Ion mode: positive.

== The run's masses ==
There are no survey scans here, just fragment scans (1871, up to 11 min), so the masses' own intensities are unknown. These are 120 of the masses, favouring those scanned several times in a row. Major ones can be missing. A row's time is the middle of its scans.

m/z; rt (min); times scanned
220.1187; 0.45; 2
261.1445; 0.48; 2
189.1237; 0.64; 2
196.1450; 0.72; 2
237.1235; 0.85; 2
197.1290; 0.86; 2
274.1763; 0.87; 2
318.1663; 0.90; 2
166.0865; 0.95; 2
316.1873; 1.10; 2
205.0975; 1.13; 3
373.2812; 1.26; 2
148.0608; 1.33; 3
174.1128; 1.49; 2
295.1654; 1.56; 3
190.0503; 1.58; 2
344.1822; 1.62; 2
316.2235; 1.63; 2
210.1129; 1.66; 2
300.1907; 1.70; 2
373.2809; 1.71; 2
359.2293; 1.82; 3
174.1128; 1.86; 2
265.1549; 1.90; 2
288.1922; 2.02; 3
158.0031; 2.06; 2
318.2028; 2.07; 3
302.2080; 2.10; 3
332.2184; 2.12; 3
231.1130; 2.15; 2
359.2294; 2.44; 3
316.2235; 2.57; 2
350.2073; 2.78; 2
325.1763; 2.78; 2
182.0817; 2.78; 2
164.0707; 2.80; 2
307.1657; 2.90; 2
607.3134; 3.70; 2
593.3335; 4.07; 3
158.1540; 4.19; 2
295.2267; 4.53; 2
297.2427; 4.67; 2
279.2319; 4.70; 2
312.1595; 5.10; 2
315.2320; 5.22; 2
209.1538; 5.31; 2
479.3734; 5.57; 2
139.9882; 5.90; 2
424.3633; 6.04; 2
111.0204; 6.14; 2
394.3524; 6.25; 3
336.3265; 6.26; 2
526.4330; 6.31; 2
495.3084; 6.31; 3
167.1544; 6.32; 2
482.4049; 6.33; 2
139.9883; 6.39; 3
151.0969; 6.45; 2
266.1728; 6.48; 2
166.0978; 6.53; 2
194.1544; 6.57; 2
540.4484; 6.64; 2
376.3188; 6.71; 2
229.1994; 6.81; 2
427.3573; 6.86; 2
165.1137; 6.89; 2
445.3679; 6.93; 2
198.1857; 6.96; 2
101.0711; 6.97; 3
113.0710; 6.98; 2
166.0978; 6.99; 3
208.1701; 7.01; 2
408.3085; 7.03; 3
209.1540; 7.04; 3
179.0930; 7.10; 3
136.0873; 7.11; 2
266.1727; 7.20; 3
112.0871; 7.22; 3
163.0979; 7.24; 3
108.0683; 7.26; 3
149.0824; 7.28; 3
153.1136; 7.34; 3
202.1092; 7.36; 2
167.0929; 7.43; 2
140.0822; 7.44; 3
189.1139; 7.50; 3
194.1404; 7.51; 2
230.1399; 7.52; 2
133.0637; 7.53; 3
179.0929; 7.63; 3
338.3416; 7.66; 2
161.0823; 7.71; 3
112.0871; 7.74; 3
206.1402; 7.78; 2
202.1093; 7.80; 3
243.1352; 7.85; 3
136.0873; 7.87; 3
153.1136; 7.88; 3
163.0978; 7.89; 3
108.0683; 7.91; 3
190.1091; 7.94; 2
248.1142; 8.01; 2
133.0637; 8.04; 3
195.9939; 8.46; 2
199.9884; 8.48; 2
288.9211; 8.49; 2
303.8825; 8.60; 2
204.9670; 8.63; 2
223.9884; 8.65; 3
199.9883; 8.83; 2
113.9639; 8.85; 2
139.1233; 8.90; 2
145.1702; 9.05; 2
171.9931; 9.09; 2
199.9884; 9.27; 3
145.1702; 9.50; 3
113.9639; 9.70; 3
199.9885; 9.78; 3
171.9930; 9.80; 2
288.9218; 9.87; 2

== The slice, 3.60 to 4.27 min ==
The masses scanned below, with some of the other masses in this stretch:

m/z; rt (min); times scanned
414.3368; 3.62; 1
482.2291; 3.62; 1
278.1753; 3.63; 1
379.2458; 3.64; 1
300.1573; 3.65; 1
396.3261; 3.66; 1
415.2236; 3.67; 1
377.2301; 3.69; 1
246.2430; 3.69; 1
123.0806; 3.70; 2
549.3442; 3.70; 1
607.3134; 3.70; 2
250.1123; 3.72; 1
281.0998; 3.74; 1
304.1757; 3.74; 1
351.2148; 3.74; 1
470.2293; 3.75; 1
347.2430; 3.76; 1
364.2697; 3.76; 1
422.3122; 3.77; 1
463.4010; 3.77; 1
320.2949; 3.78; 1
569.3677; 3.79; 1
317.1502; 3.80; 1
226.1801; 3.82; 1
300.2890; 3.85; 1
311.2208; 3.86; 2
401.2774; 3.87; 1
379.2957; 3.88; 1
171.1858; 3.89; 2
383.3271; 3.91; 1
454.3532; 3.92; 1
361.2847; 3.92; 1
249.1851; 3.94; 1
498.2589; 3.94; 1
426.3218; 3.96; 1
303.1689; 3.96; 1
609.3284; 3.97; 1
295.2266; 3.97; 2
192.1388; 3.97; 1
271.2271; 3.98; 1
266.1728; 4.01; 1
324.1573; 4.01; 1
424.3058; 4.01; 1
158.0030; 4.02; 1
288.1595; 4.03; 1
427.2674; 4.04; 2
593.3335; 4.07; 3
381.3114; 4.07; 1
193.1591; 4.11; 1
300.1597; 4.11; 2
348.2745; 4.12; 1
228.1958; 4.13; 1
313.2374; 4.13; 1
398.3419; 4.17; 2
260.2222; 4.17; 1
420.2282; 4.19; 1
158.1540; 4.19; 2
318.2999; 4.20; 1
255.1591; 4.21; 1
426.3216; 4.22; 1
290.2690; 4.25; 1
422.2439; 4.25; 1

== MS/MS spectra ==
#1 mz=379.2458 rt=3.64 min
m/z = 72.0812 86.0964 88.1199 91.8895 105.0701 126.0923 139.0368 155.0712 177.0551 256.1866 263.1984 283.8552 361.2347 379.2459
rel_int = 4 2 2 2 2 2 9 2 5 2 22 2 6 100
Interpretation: Neutral losses: H2O to 361.2347. Small ions: 105.0701 C8H9+, 86.0964 C5H12N+, 72.0812 C4H10N+.

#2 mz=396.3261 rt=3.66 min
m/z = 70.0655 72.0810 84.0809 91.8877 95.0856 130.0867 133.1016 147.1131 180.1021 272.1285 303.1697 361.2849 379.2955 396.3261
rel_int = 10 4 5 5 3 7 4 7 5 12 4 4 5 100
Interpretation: Tentative composition C27H42NO+. Another ion of the same compound would help confirm this.

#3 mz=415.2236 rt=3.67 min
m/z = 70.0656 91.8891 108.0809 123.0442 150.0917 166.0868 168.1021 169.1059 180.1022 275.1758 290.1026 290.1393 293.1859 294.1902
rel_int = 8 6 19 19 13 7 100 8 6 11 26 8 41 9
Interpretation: Composition C23H31N2O5+; not identified further.
Assigned peaks:
  m/z 70.0656 C4H8N+
  m/z 108.0809 C7H10N+
  m/z 123.0442 C7H7O2+
  m/z 150.0917 C9H12NO+
  m/z 166.0868 C9H12NO2+
  m/z 168.1021 C9H14NO2+
  m/z 180.1022 C10H14NO2+
  m/z 275.1758 C16H23N2O2+ loss of C7H8O3
  m/z 290.1026 C15H16NO5+ loss of C8H15N
  m/z 290.1393 C16H20NO4+ loss of C7H11NO
  m/z 293.1859 C16H25N2O3+ loss of C7H6O2

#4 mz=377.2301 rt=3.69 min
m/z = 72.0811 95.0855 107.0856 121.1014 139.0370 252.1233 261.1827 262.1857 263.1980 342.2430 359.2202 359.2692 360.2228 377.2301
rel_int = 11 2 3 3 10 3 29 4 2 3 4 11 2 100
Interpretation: Ion C20H34NaO5+, likely [M+Na]+ of C20H34O5; structure open. Likely class: Fatty Acyls.
Assigned peaks:
  m/z 95.0855 C7H11+
  m/z 107.0856 C8H11+
  m/z 121.1014 C9H13+
  m/z 139.0370 C5H8NaO3+
  m/z 261.1827 C15H26NaO2+ loss of C5H8O3
  m/z 263.1980 C15H28NaO2+ loss of C5H6O3
  m/z 359.2202 C20H32NaO4+ loss of H2O
  m/z 377.2301 C20H34NaO5+ precursor

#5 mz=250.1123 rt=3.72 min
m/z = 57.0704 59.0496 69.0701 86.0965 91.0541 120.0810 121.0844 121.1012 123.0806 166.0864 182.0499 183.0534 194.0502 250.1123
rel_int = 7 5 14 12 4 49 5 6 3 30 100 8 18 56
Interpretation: Ion C11H16N5S+, likely [M+H]+ of C11H15N5S; structure open. Likely class: Imidazopyrimidines.
Candidates for C11H15N5S [M+H]+, with the chance of each:
  N-(3-methylbut-2-enyl)-2-methylsulfanyl-7H-purin-6-amine, CSc1nc(NCC=C(C)C)c2[nH]cnc2n1, p=48%
  none of these, p=52%
Assigned peaks:
  m/z 57.0704 C4H9+ loss of C7H7N5S
  m/z 69.0701 C5H9+ loss of C6H7N5S
  m/z 86.0965 C5H12N+ loss of C6H4N4S
  m/z 120.0810 C8H10N+ loss of C3H6N4S
  m/z 182.0499 C6H8N5S+ loss of C5H8
  m/z 194.0502 C7H8N5S+ loss of C4H8
  m/z 250.1123 C11H16N5S+ precursor

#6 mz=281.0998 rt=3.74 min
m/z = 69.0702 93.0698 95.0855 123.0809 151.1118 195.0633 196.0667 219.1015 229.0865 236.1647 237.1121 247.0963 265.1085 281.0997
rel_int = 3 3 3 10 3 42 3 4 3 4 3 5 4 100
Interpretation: Tentative composition C12H18NaO6+.
Assigned peaks:
  m/z 69.0702 C5H9+
  m/z 93.0698 C7H9+ loss of C5H9NaO6
  m/z 95.0855 C7H11+ loss of C5H7NaO6
  m/z 123.0809 C8H11O+ loss of C4H7NaO5
  m/z 151.1118 C10H15O+ loss of C2H3NaO5
  m/z 195.0633 C8H12NaO4+ loss of C4H6O2
  m/z 281.0997 C12H18NaO6+ precursor

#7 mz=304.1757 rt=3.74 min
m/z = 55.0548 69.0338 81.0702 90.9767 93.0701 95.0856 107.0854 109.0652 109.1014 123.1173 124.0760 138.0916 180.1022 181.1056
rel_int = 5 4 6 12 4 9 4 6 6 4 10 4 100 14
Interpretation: Tentative composition C14H26NO6+. Another ion of the same compound would help confirm this. Much of the strong signal is not assigned to this ion.

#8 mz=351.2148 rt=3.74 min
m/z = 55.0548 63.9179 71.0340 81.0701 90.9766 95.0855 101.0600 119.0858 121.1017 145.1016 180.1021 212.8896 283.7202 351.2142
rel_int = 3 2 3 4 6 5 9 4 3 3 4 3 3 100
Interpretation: Ion C18H32NaO5+, likely [M+Na]+ of C18H32O5; structure open. A better scan would help confirm this.
Assigned peaks:
  m/z 55.0548 C4H7+
  m/z 81.0701 C6H9+
  m/z 95.0855 C7H11+
  m/z 101.0600 C5H9O2+
  m/z 119.0858 C9H11+
  m/z 121.1017 C9H13+
  m/z 145.1016 C11H13+
  m/z 351.2142 C18H32NaO5+ precursor

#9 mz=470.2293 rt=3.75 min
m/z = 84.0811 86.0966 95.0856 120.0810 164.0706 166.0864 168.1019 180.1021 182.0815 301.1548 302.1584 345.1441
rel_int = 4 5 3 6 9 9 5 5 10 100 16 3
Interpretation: Small ions: 120.0810 C8H10N+. Ranked ion formulas (unconfirmed): C25H32N3O6+, score 0.12.

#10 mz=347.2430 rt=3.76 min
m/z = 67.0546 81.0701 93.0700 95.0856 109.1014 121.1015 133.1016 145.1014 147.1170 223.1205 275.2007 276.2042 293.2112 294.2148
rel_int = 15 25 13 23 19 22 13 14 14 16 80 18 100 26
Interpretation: Ion C18H35O6+, likely [M+H]+ of C18H34O6; structure open. Likely class: Fatty Acyls.
Assigned peaks:
  m/z 67.0546 C5H7+
  m/z 81.0701 C6H9+
  m/z 93.0700 C7H9+
  m/z 95.0856 C7H11+
  m/z 109.1014 C8H13+
  m/z 121.1015 C9H13+
  m/z 133.1016 C10H13+
  m/z 145.1014 C11H13+
  m/z 147.1170 C11H15+
  m/z 275.2007 C18H27O2+
  m/z 293.2112 C18H29O3+ loss of 3 H2O

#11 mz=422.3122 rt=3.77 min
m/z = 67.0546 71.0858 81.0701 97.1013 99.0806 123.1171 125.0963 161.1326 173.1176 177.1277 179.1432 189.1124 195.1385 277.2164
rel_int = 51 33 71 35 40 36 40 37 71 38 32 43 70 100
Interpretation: Probably MG 18:1;O3, C21H40O7, as [M+NH4]+.
Assigned peaks:
  m/z 67.0546 C5H7+
  m/z 71.0858 C5H11+
  m/z 81.0701 C6H9+
  m/z 97.1013 C7H13+
  m/z 99.0806 C6H11O+
  m/z 123.1171 C9H15+
  m/z 125.0963 C8H13O+
  m/z 161.1326 C12H17+
  m/z 173.1176 C9H17O3+
  m/z 177.1277 C12H17O+
  m/z 179.1432 C12H19O+
  m/z 189.1124 C9H17O4+
  m/z 195.1385 C12H19O2+
  m/z 277.2164 C18H29O2+

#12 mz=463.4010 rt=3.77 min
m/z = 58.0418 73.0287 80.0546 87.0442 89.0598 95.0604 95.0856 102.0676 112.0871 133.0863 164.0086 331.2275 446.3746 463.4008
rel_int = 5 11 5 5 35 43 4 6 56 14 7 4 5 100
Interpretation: Small ions: 133.0863 C6H13O3+, 112.0871 C5H10N3+, 95.0856 C7H11+, 95.0604 C5H7N2+, 89.0598 C4H9O2+, 87.0442 C4H7O2+, 73.0287 C3H5O2+.

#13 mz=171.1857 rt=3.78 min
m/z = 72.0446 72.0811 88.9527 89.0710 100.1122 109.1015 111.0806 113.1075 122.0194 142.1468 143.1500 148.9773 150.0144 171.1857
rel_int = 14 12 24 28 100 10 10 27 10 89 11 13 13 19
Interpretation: Ion C10H23N2+, likely [M+H]+ of C10H22N2; structure open.
Assigned peaks:
  m/z 72.0811 C4H10N+ loss of C6H13N
  m/z 100.1122 C6H14N+ loss of C4H9N
  m/z 113.1075 C6H13N2+ loss of C4H10
  m/z 171.1857 C10H23N2+ precursor

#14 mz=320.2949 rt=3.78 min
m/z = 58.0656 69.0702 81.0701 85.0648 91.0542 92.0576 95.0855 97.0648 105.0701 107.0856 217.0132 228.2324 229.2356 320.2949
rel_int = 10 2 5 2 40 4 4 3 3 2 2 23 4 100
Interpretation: Ion C21H38NO+, likely [M]+ of C21H38NO; structure open. Likely class: Benzene and substituted derivatives.
Candidates for C21H38NO [M]+, with the chance of each:
  benzyl-(12-hydroxydodecyl)-dimethylazanium, C[N+](C)(CCCCCCCCCCCCO)Cc1ccccc1, p=45%
  none of these, p=55%
Assigned peaks:
  m/z 58.0656 C3H8N+
  m/z 69.0702 C5H9+
  m/z 81.0701 C6H9+
  m/z 85.0648 C5H9O+
  m/z 91.0542 C7H7+
  m/z 95.0855 C7H11+
  m/z 97.0648 C6H9O+
  m/z 105.0701 C8H9+
  m/z 107.0856 C8H11+
  m/z 228.2324 C14H30NO+ loss of C7H8
  m/z 320.2949 C21H38NO+ precursor

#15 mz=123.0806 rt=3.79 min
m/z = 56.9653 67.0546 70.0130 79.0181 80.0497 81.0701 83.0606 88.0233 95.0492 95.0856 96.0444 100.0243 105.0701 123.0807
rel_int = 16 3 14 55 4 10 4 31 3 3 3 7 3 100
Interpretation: Ion C8H11O+, likely [M+H]+ of C8H10O; structure open.

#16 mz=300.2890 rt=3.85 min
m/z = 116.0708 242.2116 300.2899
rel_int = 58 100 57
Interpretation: Small ions: 116.0708 C5H10NO2+. Ranked ion formulas (unconfirmed): C18H38NO2+, score 0.47.

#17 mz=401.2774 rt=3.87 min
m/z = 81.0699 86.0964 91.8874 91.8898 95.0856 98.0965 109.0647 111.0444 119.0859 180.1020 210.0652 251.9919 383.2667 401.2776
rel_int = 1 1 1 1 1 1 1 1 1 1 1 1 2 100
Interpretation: Composition C22H38N2NaO3+; not identified further. Another ion of the same compound would help confirm this.
Assigned peaks:
  m/z 81.0699 C6H9+
  m/z 86.0964 C5H12N+
  m/z 95.0856 C7H11+
  m/z 98.0965 C6H12N+
  m/z 109.0647 C7H9O+
  m/z 111.0444 C6H7O2+
  m/z 119.0859 C9H11+
  m/z 180.1020 C10H14NO2+
  m/z 383.2667 C22H36N2NaO2+ loss of H2O
  m/z 401.2776 C22H38N2NaO3+ precursor

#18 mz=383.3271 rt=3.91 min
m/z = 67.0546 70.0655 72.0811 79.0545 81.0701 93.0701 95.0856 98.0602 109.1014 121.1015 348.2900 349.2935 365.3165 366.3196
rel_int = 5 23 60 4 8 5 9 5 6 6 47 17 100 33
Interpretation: Ion C22H43N2O3+, likely [M+H]+ of C22H42N2O3; structure open.
Assigned peaks:
  m/z 67.0546 C5H7+
  m/z 70.0655 C4H8N+
  m/z 72.0811 C4H10N+
  m/z 79.0545 C6H7+
  m/z 81.0701 C6H9+
  m/z 93.0701 C7H9+
  m/z 95.0856 C7H11+
  m/z 98.0602 C5H8NO+
  m/z 109.1014 C8H13+
  m/z 121.1015 C9H13+
  m/z 348.2900 C22H38NO2+ loss of H2O + NH3
  m/z 365.3165 C22H41N2O2+ loss of H2O

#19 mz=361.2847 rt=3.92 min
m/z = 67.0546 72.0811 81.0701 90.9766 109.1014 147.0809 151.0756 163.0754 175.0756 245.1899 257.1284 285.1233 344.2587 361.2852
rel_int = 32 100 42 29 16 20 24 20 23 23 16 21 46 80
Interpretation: Composition C22H37N2O2+; not identified further.
Assigned peaks:
  m/z 67.0546 C5H7+
  m/z 72.0811 C4H10N+
  m/z 81.0701 C6H9+
  m/z 109.1014 C8H13+
  m/z 147.0809 C10H11O+
  m/z 151.0756 C9H11O2+
  m/z 163.0754 C10H11O2+ loss of C12H26N2
  m/z 175.0756 C11H11O2+ loss of C11H26N2
  m/z 245.1899 C17H25O+ loss of C5H12N2O
  m/z 344.2587 C22H34NO2+ loss of NH3
  m/z 361.2852 C22H37N2O2+ precursor

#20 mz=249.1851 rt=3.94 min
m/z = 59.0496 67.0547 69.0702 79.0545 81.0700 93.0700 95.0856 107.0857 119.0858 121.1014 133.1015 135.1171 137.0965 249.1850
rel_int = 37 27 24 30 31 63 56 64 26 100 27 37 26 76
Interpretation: Composition C16H25O2+; not identified further.
Assigned peaks:
  m/z 59.0496 C3H7O+ loss of C13H18O
  m/z 67.0547 C5H7+ loss of C11H18O2
  m/z 69.0702 C5H9+ loss of C11H16O2
  m/z 79.0545 C6H7+ loss of C10H18O2
  m/z 81.0700 C6H9+ loss of C10H16O2
  m/z 93.0700 C7H9+ loss of C9H16O2
  m/z 95.0856 C7H11+ loss of C9H14O2
  m/z 107.0857 C8H11+ loss of C8H14O2
  m/z 119.0858 C9H11+ loss of C7H14O2
  m/z 121.1014 C9H13+ loss of C7H12O2
  m/z 133.1015 C10H13+ loss of C6H12O2
  m/z 135.1171 C10H15+ loss of C6H10O2
  m/z 137.0965 C9H13O+ loss of C7H12O
  m/z 249.1850 C16H25O2+ precursor

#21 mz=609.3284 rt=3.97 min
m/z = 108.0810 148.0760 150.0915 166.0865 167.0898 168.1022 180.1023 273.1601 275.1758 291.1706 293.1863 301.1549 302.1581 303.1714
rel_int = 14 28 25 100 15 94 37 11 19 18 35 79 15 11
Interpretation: Ion C33H45N4O7+, likely [M+H]+ of C33H44N4O7; structure open. Likely class: Tetrapyrroles and derivatives.
Assigned peaks:
  m/z 108.0810 C7H10N+
  m/z 148.0760 C9H10NO+
  m/z 150.0915 C9H12NO+
  m/z 166.0865 C9H12NO2+
  m/z 168.1022 C9H14NO2+
  m/z 180.1023 C10H14NO2+
  m/z 273.1601 C16H21N2O2+
  m/z 275.1758 C16H23N2O2+
  m/z 291.1706 C16H23N2O3+
  m/z 293.1863 C16H25N2O3+
  m/z 301.1549 C17H21N2O3+
  m/z 303.1714 C17H23N2O3+

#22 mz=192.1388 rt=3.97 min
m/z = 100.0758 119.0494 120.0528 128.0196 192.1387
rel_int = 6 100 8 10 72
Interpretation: Composition C12H18NO+; not identified further. Likely class: Benzene and substituted derivatives.
Assigned peaks:
  m/z 100.0758 C5H10NO+ loss of C7H8
  m/z 119.0494 C8H7O+ loss of C4H11N
  m/z 192.1387 C12H18NO+ precursor

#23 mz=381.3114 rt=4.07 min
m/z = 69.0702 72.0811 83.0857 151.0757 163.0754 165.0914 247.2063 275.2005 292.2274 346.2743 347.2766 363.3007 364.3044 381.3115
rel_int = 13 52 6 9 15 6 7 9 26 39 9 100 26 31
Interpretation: Ion C22H41N2O3+, likely [M+H]+ of C22H40N2O3; structure open.
Assigned peaks:
  m/z 69.0702 C5H9+
  m/z 72.0811 C4H10N+
  m/z 83.0857 C6H11+
  m/z 151.0757 C9H11O2+
  m/z 163.0754 C10H11O2+
  m/z 165.0914 C10H13O2+
  m/z 247.2063 C17H27O+ loss of C5H14N2O2
  m/z 292.2274 C18H30NO2+ loss of C4H11NO
  m/z 346.2743 C22H36NO2+ loss of H2O + NH3
  m/z 363.3007 C22H39N2O2+ loss of H2O
  m/z 381.3115 C22H41N2O3+ precursor

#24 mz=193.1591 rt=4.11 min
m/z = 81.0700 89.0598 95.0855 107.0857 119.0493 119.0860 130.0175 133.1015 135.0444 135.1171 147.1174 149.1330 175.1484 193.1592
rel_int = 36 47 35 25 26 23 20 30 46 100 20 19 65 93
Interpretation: Composition C13H21O+; not identified further. Likely class: Prenol lipids. May be an in-source fragment.
Assigned peaks:
  m/z 81.0700 C6H9+ loss of C7H12O
  m/z 95.0855 C7H11+ loss of C6H10O
  m/z 107.0857 C8H11+ loss of C5H10O
  m/z 119.0860 C9H11+ loss of C4H10O
  m/z 133.1015 C10H13+ loss of C3H8O
  m/z 135.1171 C10H15+ loss of C3H6O
  m/z 147.1174 C11H15+ loss of C2H6O
  m/z 149.1330 C11H17+ loss of C2H4O
  m/z 175.1484 C13H19+ loss of H2O
  m/z 193.1592 C13H21O+ precursor

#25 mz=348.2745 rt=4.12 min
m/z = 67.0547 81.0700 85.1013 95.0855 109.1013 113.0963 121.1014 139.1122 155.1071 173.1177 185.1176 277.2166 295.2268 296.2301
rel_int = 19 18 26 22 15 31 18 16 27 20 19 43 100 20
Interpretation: Tentatively the lipid FA 18:1;O3 (C18H34O5, [M+NH4]+).
Assigned peaks:
  m/z 67.0547 C5H7+
  m/z 81.0700 C6H9+
  m/z 85.1013 C6H13+
  m/z 95.0855 C7H11+
  m/z 109.1013 C8H13+
  m/z 113.0963 C7H13O+
  m/z 121.1014 C9H13+
  m/z 139.1122 C9H15O+
  m/z 155.1071 C9H15O2+
  m/z 173.1177 C9H17O3+ loss of C9H21NO2
  m/z 185.1176 C10H17O3+
  m/z 277.2166 C18H29O2+
  m/z 295.2268 C18H31O3+ loss of 2 H2O + NH3

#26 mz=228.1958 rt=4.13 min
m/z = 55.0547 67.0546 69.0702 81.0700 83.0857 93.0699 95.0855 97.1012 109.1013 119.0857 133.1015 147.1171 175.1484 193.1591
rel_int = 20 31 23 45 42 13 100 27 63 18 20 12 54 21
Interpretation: Composition C13H26NO2+; not identified further. Likely class: Fatty Acyls.
Assigned peaks:
  m/z 55.0547 C4H7+ loss of C9H19NO2
  m/z 67.0546 C5H7+ loss of C8H19NO2
  m/z 69.0702 C5H9+ loss of C8H17NO2
  m/z 81.0700 C6H9+ loss of C7H17NO2
  m/z 83.0857 C6H11+ loss of C7H15NO2
  m/z 93.0699 C7H9+
  m/z 95.0855 C7H11+ loss of C6H15NO2
  m/z 97.1012 C7H13+ loss of C6H13NO2
  m/z 109.1013 C8H13+ loss of C5H13NO2
  m/z 119.0857 C9H11+
  m/z 133.1015 C10H13+
  m/z 147.1171 C11H15+
  m/z 175.1484 C13H19+ loss of 2 H2O + NH3
  m/z 193.1591 C13H21O+ loss of H2O + NH3

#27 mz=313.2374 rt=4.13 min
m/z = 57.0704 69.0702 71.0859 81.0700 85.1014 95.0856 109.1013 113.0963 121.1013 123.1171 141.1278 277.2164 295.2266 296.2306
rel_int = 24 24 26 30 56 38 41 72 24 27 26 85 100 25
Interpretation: Elutes with scan 25, and the two masses fit one molecule, C18H34O5, as [M+NH4]+ there and [M+H-H2O]+ here. That would make the ion C18H33O4+.
Candidates for C18H32O4 [M+H]+, with the chance of each:
  10,12-dioxooctadecanoic acid, CCCCCCC(=O)CC(=O)CCCCCCCCC(=O)O, p=13%
  none of these, p=87%
Assigned peaks:
  m/z 57.0704 C4H9+
  m/z 69.0702 C5H9+
  m/z 71.0859 C5H11+
  m/z 81.0700 C6H9+
  m/z 85.1014 C6H13+
  m/z 95.0856 C7H11+
  m/z 109.1013 C8H13+
  m/z 113.0963 C7H13O+
  m/z 121.1013 C9H13+ loss of C9H20O4
  m/z 123.1171 C9H15+ loss of C9H18O4
  m/z 141.1278 C9H17O+ loss of C9H16O3
  m/z 277.2164 C18H29O2+ loss of 2 H2O
  m/z 295.2266 C18H31O3+ loss of H2O

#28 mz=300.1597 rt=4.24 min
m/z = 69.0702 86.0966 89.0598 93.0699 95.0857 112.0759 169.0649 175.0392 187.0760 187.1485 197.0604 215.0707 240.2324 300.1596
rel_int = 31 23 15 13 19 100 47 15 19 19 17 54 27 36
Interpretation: Ion C18H22NO3+, likely [M+H]+ of C18H21NO3; structure open.
Candidates for C18H21NO3 [M+H]+, with the chance of each:
  O=C(C=CC=CC=Cc1ccc(O)c(O)c1)N1CCCCC1, p=45%
  O=C(CC=CC=Cc1ccc2c(c1)OCO2)N1CCCCC1, p=9%
  none of these, p=46%
Assigned peaks:
  m/z 69.0702 C5H9+
  m/z 86.0966 C5H12N+
  m/z 93.0699 C7H9+
  m/z 95.0857 C7H11+
  m/z 112.0759 C6H10NO+ loss of C12H12O2
  m/z 169.0649 C12H9O+ loss of C6H13NO2
  m/z 175.0392 C10H7O3+ loss of C8H15N
  m/z 187.0760 C12H11O2+ loss of C6H11NO
  m/z 187.1485 C14H19+ loss of C4H3NO3
  m/z 197.0604 C13H9O2+ loss of C5H13NO
  m/z 215.0707 C13H11O3+ loss of C5H11N
  m/z 300.1596 C18H22NO3+ precursor

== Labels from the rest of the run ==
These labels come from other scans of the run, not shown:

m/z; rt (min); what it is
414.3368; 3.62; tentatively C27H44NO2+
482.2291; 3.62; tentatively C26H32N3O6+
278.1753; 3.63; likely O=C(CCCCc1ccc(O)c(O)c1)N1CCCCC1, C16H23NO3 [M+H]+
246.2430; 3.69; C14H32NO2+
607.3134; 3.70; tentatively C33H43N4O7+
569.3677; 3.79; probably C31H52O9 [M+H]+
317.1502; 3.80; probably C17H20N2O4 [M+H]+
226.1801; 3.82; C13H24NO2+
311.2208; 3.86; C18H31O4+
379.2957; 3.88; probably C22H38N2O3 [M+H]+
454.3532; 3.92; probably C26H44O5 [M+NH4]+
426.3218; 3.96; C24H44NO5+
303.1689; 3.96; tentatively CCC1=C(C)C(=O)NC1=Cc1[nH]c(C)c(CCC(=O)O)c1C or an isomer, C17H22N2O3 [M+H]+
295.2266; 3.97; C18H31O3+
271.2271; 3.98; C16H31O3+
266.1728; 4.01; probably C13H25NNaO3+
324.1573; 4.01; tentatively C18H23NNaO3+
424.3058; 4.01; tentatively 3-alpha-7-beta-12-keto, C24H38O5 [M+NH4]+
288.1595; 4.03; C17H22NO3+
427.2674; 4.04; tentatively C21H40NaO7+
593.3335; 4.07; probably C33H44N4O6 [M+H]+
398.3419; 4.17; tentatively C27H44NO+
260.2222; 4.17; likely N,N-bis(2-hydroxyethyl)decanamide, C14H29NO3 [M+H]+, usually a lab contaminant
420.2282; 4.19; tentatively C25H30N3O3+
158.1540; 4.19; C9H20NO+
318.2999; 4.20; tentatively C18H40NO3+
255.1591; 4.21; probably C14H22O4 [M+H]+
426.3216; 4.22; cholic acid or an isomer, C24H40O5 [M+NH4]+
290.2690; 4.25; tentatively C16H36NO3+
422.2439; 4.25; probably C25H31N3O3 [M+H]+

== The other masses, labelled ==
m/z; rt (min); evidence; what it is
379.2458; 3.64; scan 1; unassigned
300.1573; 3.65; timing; probably [M+Na]+ of the molecule that gives 278.1753 (likely O=C(CCCCc1ccc(O)c(O)c1)N1CCCCC1)
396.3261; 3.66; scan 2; tentatively C27H42NO+
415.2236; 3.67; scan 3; C23H31N2O5+
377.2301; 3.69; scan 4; probably C20H34O5 [M+Na]+
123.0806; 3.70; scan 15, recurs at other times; probably C8H10O [M+H]+ (perhaps background, or a peak's tail)
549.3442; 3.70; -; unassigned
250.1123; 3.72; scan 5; probably C11H15N5S [M+H]+
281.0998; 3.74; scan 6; tentatively C12H18NaO6+
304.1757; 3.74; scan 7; tentatively C14H26NO6+ (the spectrum may be mixed)
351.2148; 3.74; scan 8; probably C18H32O5 [M+Na]+
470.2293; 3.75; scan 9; unassigned
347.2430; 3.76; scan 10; probably C18H34O6 [M+H]+
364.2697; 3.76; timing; probably [M+NH4]+ of the molecule that gives 347.2430 (C18H34O6)
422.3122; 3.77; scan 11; likely MG 18:1;O3, C21H40O7 [M+NH4]+
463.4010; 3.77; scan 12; unassigned
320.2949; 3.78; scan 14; probably C21H38NO [M]+
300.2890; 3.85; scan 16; unassigned
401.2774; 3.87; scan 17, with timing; probably [M+Na]+ of the molecule that gives 379.2957 (C22H38N2O3)
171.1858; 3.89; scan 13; probably C10H22N2 [M+H]+
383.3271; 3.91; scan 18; probably C22H42N2O3 [M+H]+
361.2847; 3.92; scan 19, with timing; probably [M+H-H2O]+ of the molecule that gives 379.2957 (C22H38N2O3)
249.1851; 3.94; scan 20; C16H25O2+
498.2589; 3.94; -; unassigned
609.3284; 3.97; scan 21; probably C33H44N4O7 [M+H]+
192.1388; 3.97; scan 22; C12H18NO+
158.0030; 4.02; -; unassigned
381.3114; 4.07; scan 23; probably C22H40N2O3 [M+H]+
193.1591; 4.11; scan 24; C13H21O+
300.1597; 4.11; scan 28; probably C18H21NO3 [M+H]+
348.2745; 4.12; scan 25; tentatively FA 18:1;O3, C18H34O5 [M+NH4]+
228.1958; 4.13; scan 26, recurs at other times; C13H26NO2+ (perhaps background, or a peak's tail)
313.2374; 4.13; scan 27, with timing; probably [M+H-H2O]+ of the molecule that gives 348.2745 (tentatively FA 18:1;O3)

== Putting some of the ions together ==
- At 3.63 min, 2 masses probably come from one molecule, likely O=C(CCCCc1ccc(O)c(O)c1)N1CCCCC1 (C16H23NO3): 278.1753 [M+H]+ and 300.1573 [M+Na]+.
- At 3.76 min, 2 masses probably come from one molecule, C18H34O6: 347.2430 [M+H]+ and 364.2697 [M+NH4]+.
- At 3.88 min, 3 masses probably come from one molecule, C22H38N2O3: 379.2957 [M+H]+, 401.2774 [M+Na]+ and 361.2847 [M+H-H2O]+.
- At 4.12 min, 2 masses probably come from one molecule, tentatively FA 18:1;O3 (C18H34O5): 348.2745 [M+NH4]+ and 313.2374 [M+H-H2O]+.